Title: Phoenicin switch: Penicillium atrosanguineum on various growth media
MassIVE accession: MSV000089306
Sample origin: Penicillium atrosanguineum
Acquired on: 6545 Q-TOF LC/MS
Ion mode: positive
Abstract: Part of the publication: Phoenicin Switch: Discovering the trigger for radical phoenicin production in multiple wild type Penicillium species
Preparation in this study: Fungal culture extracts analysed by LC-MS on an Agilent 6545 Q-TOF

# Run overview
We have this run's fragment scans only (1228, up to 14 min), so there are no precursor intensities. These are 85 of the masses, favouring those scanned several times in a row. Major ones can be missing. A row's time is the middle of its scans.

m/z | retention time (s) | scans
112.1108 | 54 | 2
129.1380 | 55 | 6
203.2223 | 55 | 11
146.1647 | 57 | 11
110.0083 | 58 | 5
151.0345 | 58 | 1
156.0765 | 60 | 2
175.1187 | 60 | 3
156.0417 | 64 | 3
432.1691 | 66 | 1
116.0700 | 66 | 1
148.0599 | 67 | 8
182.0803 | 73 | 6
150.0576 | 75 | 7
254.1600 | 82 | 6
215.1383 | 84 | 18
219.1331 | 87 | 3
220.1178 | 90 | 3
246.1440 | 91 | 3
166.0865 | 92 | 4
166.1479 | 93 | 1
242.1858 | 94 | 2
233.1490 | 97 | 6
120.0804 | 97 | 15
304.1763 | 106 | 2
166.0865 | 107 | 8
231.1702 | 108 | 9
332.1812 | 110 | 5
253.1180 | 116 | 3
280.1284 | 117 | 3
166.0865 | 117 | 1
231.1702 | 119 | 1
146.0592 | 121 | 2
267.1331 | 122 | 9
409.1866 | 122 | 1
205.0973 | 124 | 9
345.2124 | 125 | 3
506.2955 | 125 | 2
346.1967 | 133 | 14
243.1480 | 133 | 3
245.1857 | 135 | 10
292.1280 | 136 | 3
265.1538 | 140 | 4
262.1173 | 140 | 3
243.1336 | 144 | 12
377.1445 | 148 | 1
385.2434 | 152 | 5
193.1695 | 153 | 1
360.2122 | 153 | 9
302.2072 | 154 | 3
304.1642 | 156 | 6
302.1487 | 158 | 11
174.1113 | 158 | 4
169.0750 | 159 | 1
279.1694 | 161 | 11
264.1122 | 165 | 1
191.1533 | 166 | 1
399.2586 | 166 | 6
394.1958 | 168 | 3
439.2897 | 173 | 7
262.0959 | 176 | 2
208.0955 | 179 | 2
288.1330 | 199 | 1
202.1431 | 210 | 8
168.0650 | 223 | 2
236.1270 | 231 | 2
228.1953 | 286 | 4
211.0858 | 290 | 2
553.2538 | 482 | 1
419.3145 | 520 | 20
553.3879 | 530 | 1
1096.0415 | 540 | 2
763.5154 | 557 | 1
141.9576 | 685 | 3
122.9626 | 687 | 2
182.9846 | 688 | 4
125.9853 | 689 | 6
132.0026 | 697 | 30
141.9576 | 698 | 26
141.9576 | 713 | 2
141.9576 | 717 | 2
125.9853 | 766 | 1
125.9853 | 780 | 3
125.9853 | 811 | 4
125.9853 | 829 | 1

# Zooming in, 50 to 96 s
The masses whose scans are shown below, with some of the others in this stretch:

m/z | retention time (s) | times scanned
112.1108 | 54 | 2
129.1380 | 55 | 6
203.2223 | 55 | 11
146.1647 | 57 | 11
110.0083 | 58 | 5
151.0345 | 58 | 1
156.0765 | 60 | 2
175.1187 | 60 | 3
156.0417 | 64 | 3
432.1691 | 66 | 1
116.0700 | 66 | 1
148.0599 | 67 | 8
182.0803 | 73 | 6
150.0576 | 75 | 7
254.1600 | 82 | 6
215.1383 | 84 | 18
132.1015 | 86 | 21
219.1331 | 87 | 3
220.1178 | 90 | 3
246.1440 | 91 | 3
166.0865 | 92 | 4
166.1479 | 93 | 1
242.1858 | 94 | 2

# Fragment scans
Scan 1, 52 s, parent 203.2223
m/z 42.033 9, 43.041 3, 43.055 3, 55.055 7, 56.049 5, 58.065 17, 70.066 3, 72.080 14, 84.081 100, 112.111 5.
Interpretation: [M+H]+, C10H26N4, NCCCNCCCCNCCCN, Spermine [level 2] A positional isomer or stereoisomer could give the same spectrum. Class: Organonitrogen compounds.
Peak formulas, by exact mass:
- m/z 42.033 C2H4N+
- m/z 55.055 C4H7+
- m/z 56.049 C3H6N+
- m/z 58.065 C3H8N+
- m/z 70.066 C4H8N+
- m/z 72.080 C4H10N+
- m/z 84.081 C5H10N+

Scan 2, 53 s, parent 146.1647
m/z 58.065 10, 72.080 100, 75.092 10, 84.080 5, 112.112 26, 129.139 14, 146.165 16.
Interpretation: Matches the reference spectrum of spermidine. Formula C7H19N3, ion [M+H]+, structure NCCCCNCCCN. Belongs to Organic nitrogen compounds > Organonitrogen compounds.
Peak formulas, by exact mass:
- m/z 58.065 C3H8N+ loss of C4H12N2
- m/z 72.080 C4H10N+ from *CCCCN
- m/z 75.092 C3H11N2+ loss of C4H9N
- m/z 129.139 C7H17N2+ loss of NH3
- m/z 146.165 precursor

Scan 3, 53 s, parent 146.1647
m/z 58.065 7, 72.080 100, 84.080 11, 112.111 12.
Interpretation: Neutral formula C7H19N3 ([M+H]+); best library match spermidine, SMILES NCCCCNCCCN. Isomers are not excluded. Compound class: Organic nitrogen compounds / Organonitrogen compounds.
Peak formulas, by exact mass:
- m/z 58.065 C3H8N+ loss of C4H12N2
- m/z 72.080 C4H10N+ from *CCCCN

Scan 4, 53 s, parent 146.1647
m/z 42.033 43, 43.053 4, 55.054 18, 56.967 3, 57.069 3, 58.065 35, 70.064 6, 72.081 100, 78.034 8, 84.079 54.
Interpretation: spermidine, C7H19N3, [M+H]+, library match (level 2). SMILES NCCCCNCCCN. Compound class: Organonitrogen compounds.
Peak formulas, by exact mass:
- m/z 42.033 C2H4N+
- m/z 55.054 C4H7+
- m/z 58.065 C3H8N+ loss of C4H12N2
- m/z 70.064 C4H8N+
- m/z 72.081 C4H10N+ from *CCCCN

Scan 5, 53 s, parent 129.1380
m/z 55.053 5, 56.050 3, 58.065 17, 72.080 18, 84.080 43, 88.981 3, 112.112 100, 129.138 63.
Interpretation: Comes out with scan 2, and together they fit one molecule, C7H19N3, as [M+H]+ there and [M+H-NH3]+ here. The ion is then C7H17N2+.
Peak formulas, by exact mass:
- m/z 58.065 C3H8N+ loss of C4H9N
- m/z 72.080 C4H10N+ loss of C3H7N
- m/z 84.080 C5H10N+ loss of C2H7N
- m/z 112.112 C7H14N+ loss of NH3
- m/z 129.138 precursor

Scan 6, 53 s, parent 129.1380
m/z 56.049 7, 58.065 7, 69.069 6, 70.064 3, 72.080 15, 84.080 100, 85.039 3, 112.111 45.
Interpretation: Comes out with scan 2, and together they fit one molecule, C7H19N3, as [M+H]+ there and [M+H-NH3]+ here. That would make the ion C7H17N2+.
Peak formulas, by exact mass:
- m/z 56.049 C3H6N+ loss of C4H11N
- m/z 58.065 C3H8N+ loss of C4H9N
- m/z 69.069 C5H9+ loss of C2H8N2
- m/z 72.080 C4H10N+ loss of C3H7N
- m/z 84.080 C5H10N+ loss of C2H7N
- m/z 112.111 C7H14N+ loss of NH3

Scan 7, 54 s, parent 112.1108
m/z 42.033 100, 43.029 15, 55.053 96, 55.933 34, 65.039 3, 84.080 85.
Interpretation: Ion formula C7H14N+; adduct and structure open. (p = 1.00).
Peak formulas, by exact mass:
- m/z 42.033 C2H4N+ loss of C5H10
- m/z 55.053 C4H7+ loss of C3H7N

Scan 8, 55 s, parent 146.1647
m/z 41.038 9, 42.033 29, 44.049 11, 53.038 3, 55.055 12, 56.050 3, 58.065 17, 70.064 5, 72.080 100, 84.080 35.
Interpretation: Level 2: spermidine | C7H19N3 | [M+H]+ | NCCCCNCCCN. (Organic nitrogen compounds > Organonitrogen compounds).
Peak formulas, by exact mass:
- m/z 41.038 C3H5+
- m/z 42.033 C2H4N+
- m/z 44.049 C2H6N+
- m/z 53.038 C4H5+
- m/z 55.055 C4H7+
- m/z 56.050 C3H6N+
- m/z 58.065 C3H8N+ loss of C4H12N2
- m/z 72.080 C4H10N+ from *CCCCN

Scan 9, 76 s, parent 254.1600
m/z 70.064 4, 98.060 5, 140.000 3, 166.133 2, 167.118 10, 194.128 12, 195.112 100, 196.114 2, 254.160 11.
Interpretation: [M+H]+ of C11H19N5O2; a weak lead is Verpacamide A, NC(N)=NCCCC1NC(=O)C2CCCN2C1=O or something close to it. (p = 0.60). Likely class: Carboxylic acids and derivatives.
Peak formulas, by exact mass:
- m/z 98.060 C5H8NO+
- m/z 167.118 C9H15N2O+ loss of C2H5N3O
- m/z 194.128 C10H16N3O+ loss of CH4N2O
- m/z 195.112 C10H15N2O2+ loss of CH5N3
- m/z 254.160 precursor

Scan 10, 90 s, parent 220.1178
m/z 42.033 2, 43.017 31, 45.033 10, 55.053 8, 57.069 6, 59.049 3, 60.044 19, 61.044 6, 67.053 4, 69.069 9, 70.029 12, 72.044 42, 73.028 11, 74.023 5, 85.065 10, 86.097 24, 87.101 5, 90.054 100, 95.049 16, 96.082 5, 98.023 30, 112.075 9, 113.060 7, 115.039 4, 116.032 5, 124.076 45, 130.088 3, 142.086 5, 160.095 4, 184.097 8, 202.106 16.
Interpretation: [M+H]+ of pantothenic acid (C9H17NO5); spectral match. CC(C)(CO)C(O)C(=O)NCCC(=O)O. Belongs to Organic oxygen compounds / Organooxygen compounds.
Peak formulas, by exact mass:
- m/z 42.033 C2H4N+
- m/z 43.017 C2H3O+
- m/z 45.033 C2H5O+
- m/z 57.069 C4H9+
- m/z 59.049 C3H7O+
- m/z 67.053 C5H7+
- m/z 69.069 C5H9+
- m/z 70.029 C3H4NO+
- m/z 72.044 C3H6NO+
- m/z 73.028 C3H5O2+
- m/z 74.023 C2H4NO2+
- m/z 85.065 C5H9O+
- m/z 86.097 C5H12N+
- m/z 90.054 C3H8NO2+
- m/z 95.049 C6H7O+
- m/z 96.082 C6H10N+
- m/z 98.023 C4H4NO2+
- m/z 112.075 C6H10NO+
- m/z 113.060 C6H9O2+
- m/z 124.076 C7H10NO+
- m/z 142.086 C7H12NO2+ loss of C2H6O3
- m/z 184.097 C9H14NO3+ loss of 2 H2O
- m/z 202.106 C9H16NO4+ loss of H2O

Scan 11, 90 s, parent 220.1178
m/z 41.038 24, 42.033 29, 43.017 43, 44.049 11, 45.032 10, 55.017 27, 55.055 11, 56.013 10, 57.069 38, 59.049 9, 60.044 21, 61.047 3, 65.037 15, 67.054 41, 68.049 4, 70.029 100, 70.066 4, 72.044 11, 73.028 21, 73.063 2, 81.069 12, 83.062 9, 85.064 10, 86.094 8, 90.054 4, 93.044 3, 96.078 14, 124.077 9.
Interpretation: [M+H]+ of C9H17NO5. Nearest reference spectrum pantothenic acid, C(CNC(=O)C(O)C(C)(C)CO)C(=O)O; the fit is partial, so an isomer is as likely. Class: Organic oxygen compounds / Organooxygen compounds.
Peak formulas, by exact mass:
- m/z 41.038 C3H5+
- m/z 42.033 C2H4N+
- m/z 43.017 C2H3O+
- m/z 45.032 C2H5O+
- m/z 55.017 C3H3O+
- m/z 55.055 C4H7+
- m/z 56.013 C2H2NO+
- m/z 57.069 C4H9+
- m/z 59.049 C3H7O+
- m/z 67.054 C5H7+
- m/z 70.029 C3H4NO+
- m/z 72.044 C3H6NO+

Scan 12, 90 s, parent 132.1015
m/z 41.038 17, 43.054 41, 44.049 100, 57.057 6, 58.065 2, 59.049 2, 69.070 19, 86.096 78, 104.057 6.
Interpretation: Ion formula C6H14NO2+; adduct and structure open. (p = 1.00). Likely class: Carboxylic acids and derivatives. Possibly formed in the source.
Peak formulas, by exact mass:
- m/z 41.038 C3H5+ loss of C3H9NO2
- m/z 43.054 C3H7+ loss of C3H7NO2
- m/z 44.049 C2H6N+ loss of C4H8O2
- m/z 69.070 C5H9+ loss of CH5NO2
- m/z 86.096 C5H12N+ loss of CH2O2

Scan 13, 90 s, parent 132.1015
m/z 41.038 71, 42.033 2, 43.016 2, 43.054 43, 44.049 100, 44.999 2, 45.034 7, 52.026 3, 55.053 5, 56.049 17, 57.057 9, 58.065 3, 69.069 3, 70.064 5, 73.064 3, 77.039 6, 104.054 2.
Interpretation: Ion formula C6H14NO2+; adduct and structure open. (p = 1.00). Likely class: Carboxylic acids and derivatives. Possibly formed in the source.
Peak formulas, by exact mass:
- m/z 41.038 C3H5+ loss of C3H9NO2
- m/z 43.054 C3H7+ loss of C3H7NO2
- m/z 44.049 C2H6N+ loss of C4H8O2
- m/z 45.034 C2H5O+ loss of C4H9NO
- m/z 55.053 C4H7+ loss of C2H7NO2
- m/z 56.049 C3H6N+ loss of C3H8O2
- m/z 70.064 C4H8N+ loss of C2H6O2

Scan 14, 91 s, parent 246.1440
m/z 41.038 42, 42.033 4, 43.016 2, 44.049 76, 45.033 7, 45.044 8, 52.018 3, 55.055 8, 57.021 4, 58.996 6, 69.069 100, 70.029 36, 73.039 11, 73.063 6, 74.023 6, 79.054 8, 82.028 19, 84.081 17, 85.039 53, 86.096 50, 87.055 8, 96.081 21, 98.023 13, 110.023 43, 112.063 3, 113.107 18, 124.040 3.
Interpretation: Likely formula C10H19N3O4 ([M+H]+, ion C10H20N3O4+). (p = 0.98). Likely class: Carboxylic acids and derivatives.
Peak formulas, by exact mass:
- m/z 41.038 C3H5+
- m/z 44.049 C2H6N+
- m/z 45.033 C2H5O+
- m/z 55.055 C4H7+
- m/z 69.069 C5H9+
- m/z 70.029 C3H4NO+
- m/z 73.039 C2H5N2O+
- m/z 74.023 C2H4NO2+
- m/z 79.054 C6H7+
- m/z 82.028 C4H4NO+
- m/z 84.081 C5H10N+
- m/z 85.039 C3H5N2O+
- m/z 86.096 C5H12N+
- m/z 87.055 C3H7N2O+
- m/z 96.081 C6H10N+
- m/z 98.023 C4H4NO2+
- m/z 110.023 C5H4NO2+
- m/z 113.107 C6H13N2+

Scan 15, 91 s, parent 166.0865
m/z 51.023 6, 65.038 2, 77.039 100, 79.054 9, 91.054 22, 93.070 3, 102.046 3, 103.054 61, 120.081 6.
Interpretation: C9H11NO2, seen as [M+H]+. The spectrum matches Phenylalanine, NC(Cc1ccccc1)C(=O)O (MSI level 2). Class: Carboxylic acids and derivatives.
Peak formulas, by exact mass:
- m/z 51.023 C4H3+
- m/z 65.038 C5H5+
- m/z 77.039 C6H5+ phenyl
- m/z 79.054 C6H7+ from *c1ccccc1
- m/z 91.054 C7H7+ benzyl/tropylium
- m/z 93.070 C7H9+ from *Cc1ccccc1
- m/z 103.054 C8H7+ loss of CH5NO2
- m/z 120.081 C8H10N+ phenylalanine immonium

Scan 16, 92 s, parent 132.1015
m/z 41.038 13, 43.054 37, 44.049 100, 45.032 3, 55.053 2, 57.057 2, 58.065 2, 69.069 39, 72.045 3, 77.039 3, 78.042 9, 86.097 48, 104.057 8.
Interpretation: Ion formula C6H14NO2+; adduct and structure open. (p = 1.00). Likely class: Carboxylic acids and derivatives. Possibly formed in the source.
Peak formulas, by exact mass:
- m/z 41.038 C3H5+ loss of C3H9NO2
- m/z 43.054 C3H7+ loss of C3H7NO2
- m/z 44.049 C2H6N+ loss of C4H8O2
- m/z 69.069 C5H9+ loss of CH5NO2
- m/z 86.097 C5H12N+ loss of CH2O2

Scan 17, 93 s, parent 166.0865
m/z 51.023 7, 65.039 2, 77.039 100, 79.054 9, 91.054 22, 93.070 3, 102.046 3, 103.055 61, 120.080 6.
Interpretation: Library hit: Phenylalanine; C9H11NO2; [M+H]+; NC(Cc1ccccc1)C(=O)O. Regioisomers cannot be ruled out by MS2. Compound class: Organic acids and derivatives / Carboxylic acids and derivatives.
Peak formulas, by exact mass:
- m/z 51.023 C4H3+
- m/z 65.039 C5H5+
- m/z 77.039 C6H5+ phenyl
- m/z 79.054 C6H7+ from *c1ccccc1
- m/z 91.054 C7H7+ benzyl/tropylium
- m/z 93.070 C7H9+ from *Cc1ccccc1
- m/z 103.055 C8H7+ loss of CH5NO2
- m/z 120.080 C8H10N+ phenylalanine immonium

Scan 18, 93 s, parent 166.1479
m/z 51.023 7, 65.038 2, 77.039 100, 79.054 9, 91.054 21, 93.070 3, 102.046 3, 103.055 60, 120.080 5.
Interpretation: Unknown.

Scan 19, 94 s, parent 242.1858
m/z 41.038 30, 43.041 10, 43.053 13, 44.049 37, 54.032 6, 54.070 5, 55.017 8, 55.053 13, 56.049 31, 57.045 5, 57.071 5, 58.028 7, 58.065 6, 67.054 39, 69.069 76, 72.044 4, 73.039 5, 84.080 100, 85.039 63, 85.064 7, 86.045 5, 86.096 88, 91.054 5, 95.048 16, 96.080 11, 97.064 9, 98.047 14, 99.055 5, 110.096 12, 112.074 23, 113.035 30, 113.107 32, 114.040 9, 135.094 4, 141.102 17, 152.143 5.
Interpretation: Ion formula C12H24N3O2+; adduct and structure open. A better scan would help confirm this. (p = 0.94).
Possible structures for C12H23N3O2 [M+H]+ (probability):
- 3-(4-aminobutyl)-6-(2-methylpropyl)piperazine-2,5-dione, CC(C)CC1NC(=O)C(CCCCN)NC1=O (0.33)
- 3-(4-aminobutyl)-6-[(2S)-butan-2-yl]piperazine-2,5-dione, CCC(C)C1NC(=O)C(CCCCN)NC1=O (in silico) (0.08)
- other (0.59)
Peak formulas, by exact mass:
- m/z 41.038 C3H5+
- m/z 43.053 C3H7+
- m/z 44.049 C2H6N+
- m/z 55.017 C3H3O+
- m/z 56.049 C3H6N+
- m/z 57.045 C2H5N2+
- m/z 58.028 C2H4NO+
- m/z 58.065 C3H8N+
- m/z 67.054 C5H7+
- m/z 69.069 C5H9+
- m/z 72.044 C3H6NO+
- m/z 73.039 C2H5N2O+
- m/z 84.080 C5H10N+
- m/z 85.039 C3H5N2O+
- m/z 85.064 C5H9O+
- m/z 86.096 C5H12N+
- m/z 91.054 C7H7+
- m/z 96.080 C6H10N+
- m/z 97.064 C6H9O+
- m/z 99.055 C4H7N2O+
- m/z 110.096 C7H12N+
- m/z 113.035 C4H5N2O2+
- m/z 113.107 C6H13N2+
- m/z 141.102 C7H13N2O+
- m/z 152.143 C10H18N+ loss of C2H6N2O2

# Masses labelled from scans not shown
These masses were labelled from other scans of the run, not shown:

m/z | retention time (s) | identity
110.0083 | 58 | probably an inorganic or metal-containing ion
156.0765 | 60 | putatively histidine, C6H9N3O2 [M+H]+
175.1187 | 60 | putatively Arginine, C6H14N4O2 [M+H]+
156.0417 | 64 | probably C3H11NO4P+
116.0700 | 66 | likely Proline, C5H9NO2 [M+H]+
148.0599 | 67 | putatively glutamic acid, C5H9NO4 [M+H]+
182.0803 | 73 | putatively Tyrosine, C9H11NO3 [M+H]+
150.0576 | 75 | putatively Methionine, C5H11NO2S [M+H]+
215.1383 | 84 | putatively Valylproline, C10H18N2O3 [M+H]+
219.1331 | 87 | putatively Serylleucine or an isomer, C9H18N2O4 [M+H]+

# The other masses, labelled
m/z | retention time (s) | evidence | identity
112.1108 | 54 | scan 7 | C7H14N+
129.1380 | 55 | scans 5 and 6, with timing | probably [M+H-NH3]+ of the molecule that gives 146.1647 (putatively spermidine)
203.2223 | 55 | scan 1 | putatively Spermine, C10H26N4 [M+H]+
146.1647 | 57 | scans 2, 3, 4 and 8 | putatively spermidine, C7H19N3 [M+H]+
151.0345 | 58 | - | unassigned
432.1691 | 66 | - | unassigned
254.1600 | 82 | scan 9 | tentatively Verpacamide A or an isomer, C11H19N5O2 [M+H]+
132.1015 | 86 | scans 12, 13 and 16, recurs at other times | C6H14NO2+ (perhaps background, or a peak's tail)
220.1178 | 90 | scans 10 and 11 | putatively pantothenic acid, C9H17NO5 [M+H]+
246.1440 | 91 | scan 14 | probably C10H19N3O4 [M+H]+
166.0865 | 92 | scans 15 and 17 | putatively Phenylalanine, C9H11NO2 [M+H]+
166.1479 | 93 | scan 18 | unassigned
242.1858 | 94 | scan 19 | probably C12H24N3O2+

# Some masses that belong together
- At 57 s, 2 masses probably come from one molecule, putatively spermidine (C7H19N3): 146.1647 [M+H]+ and 129.1380 [M+H-NH3]+.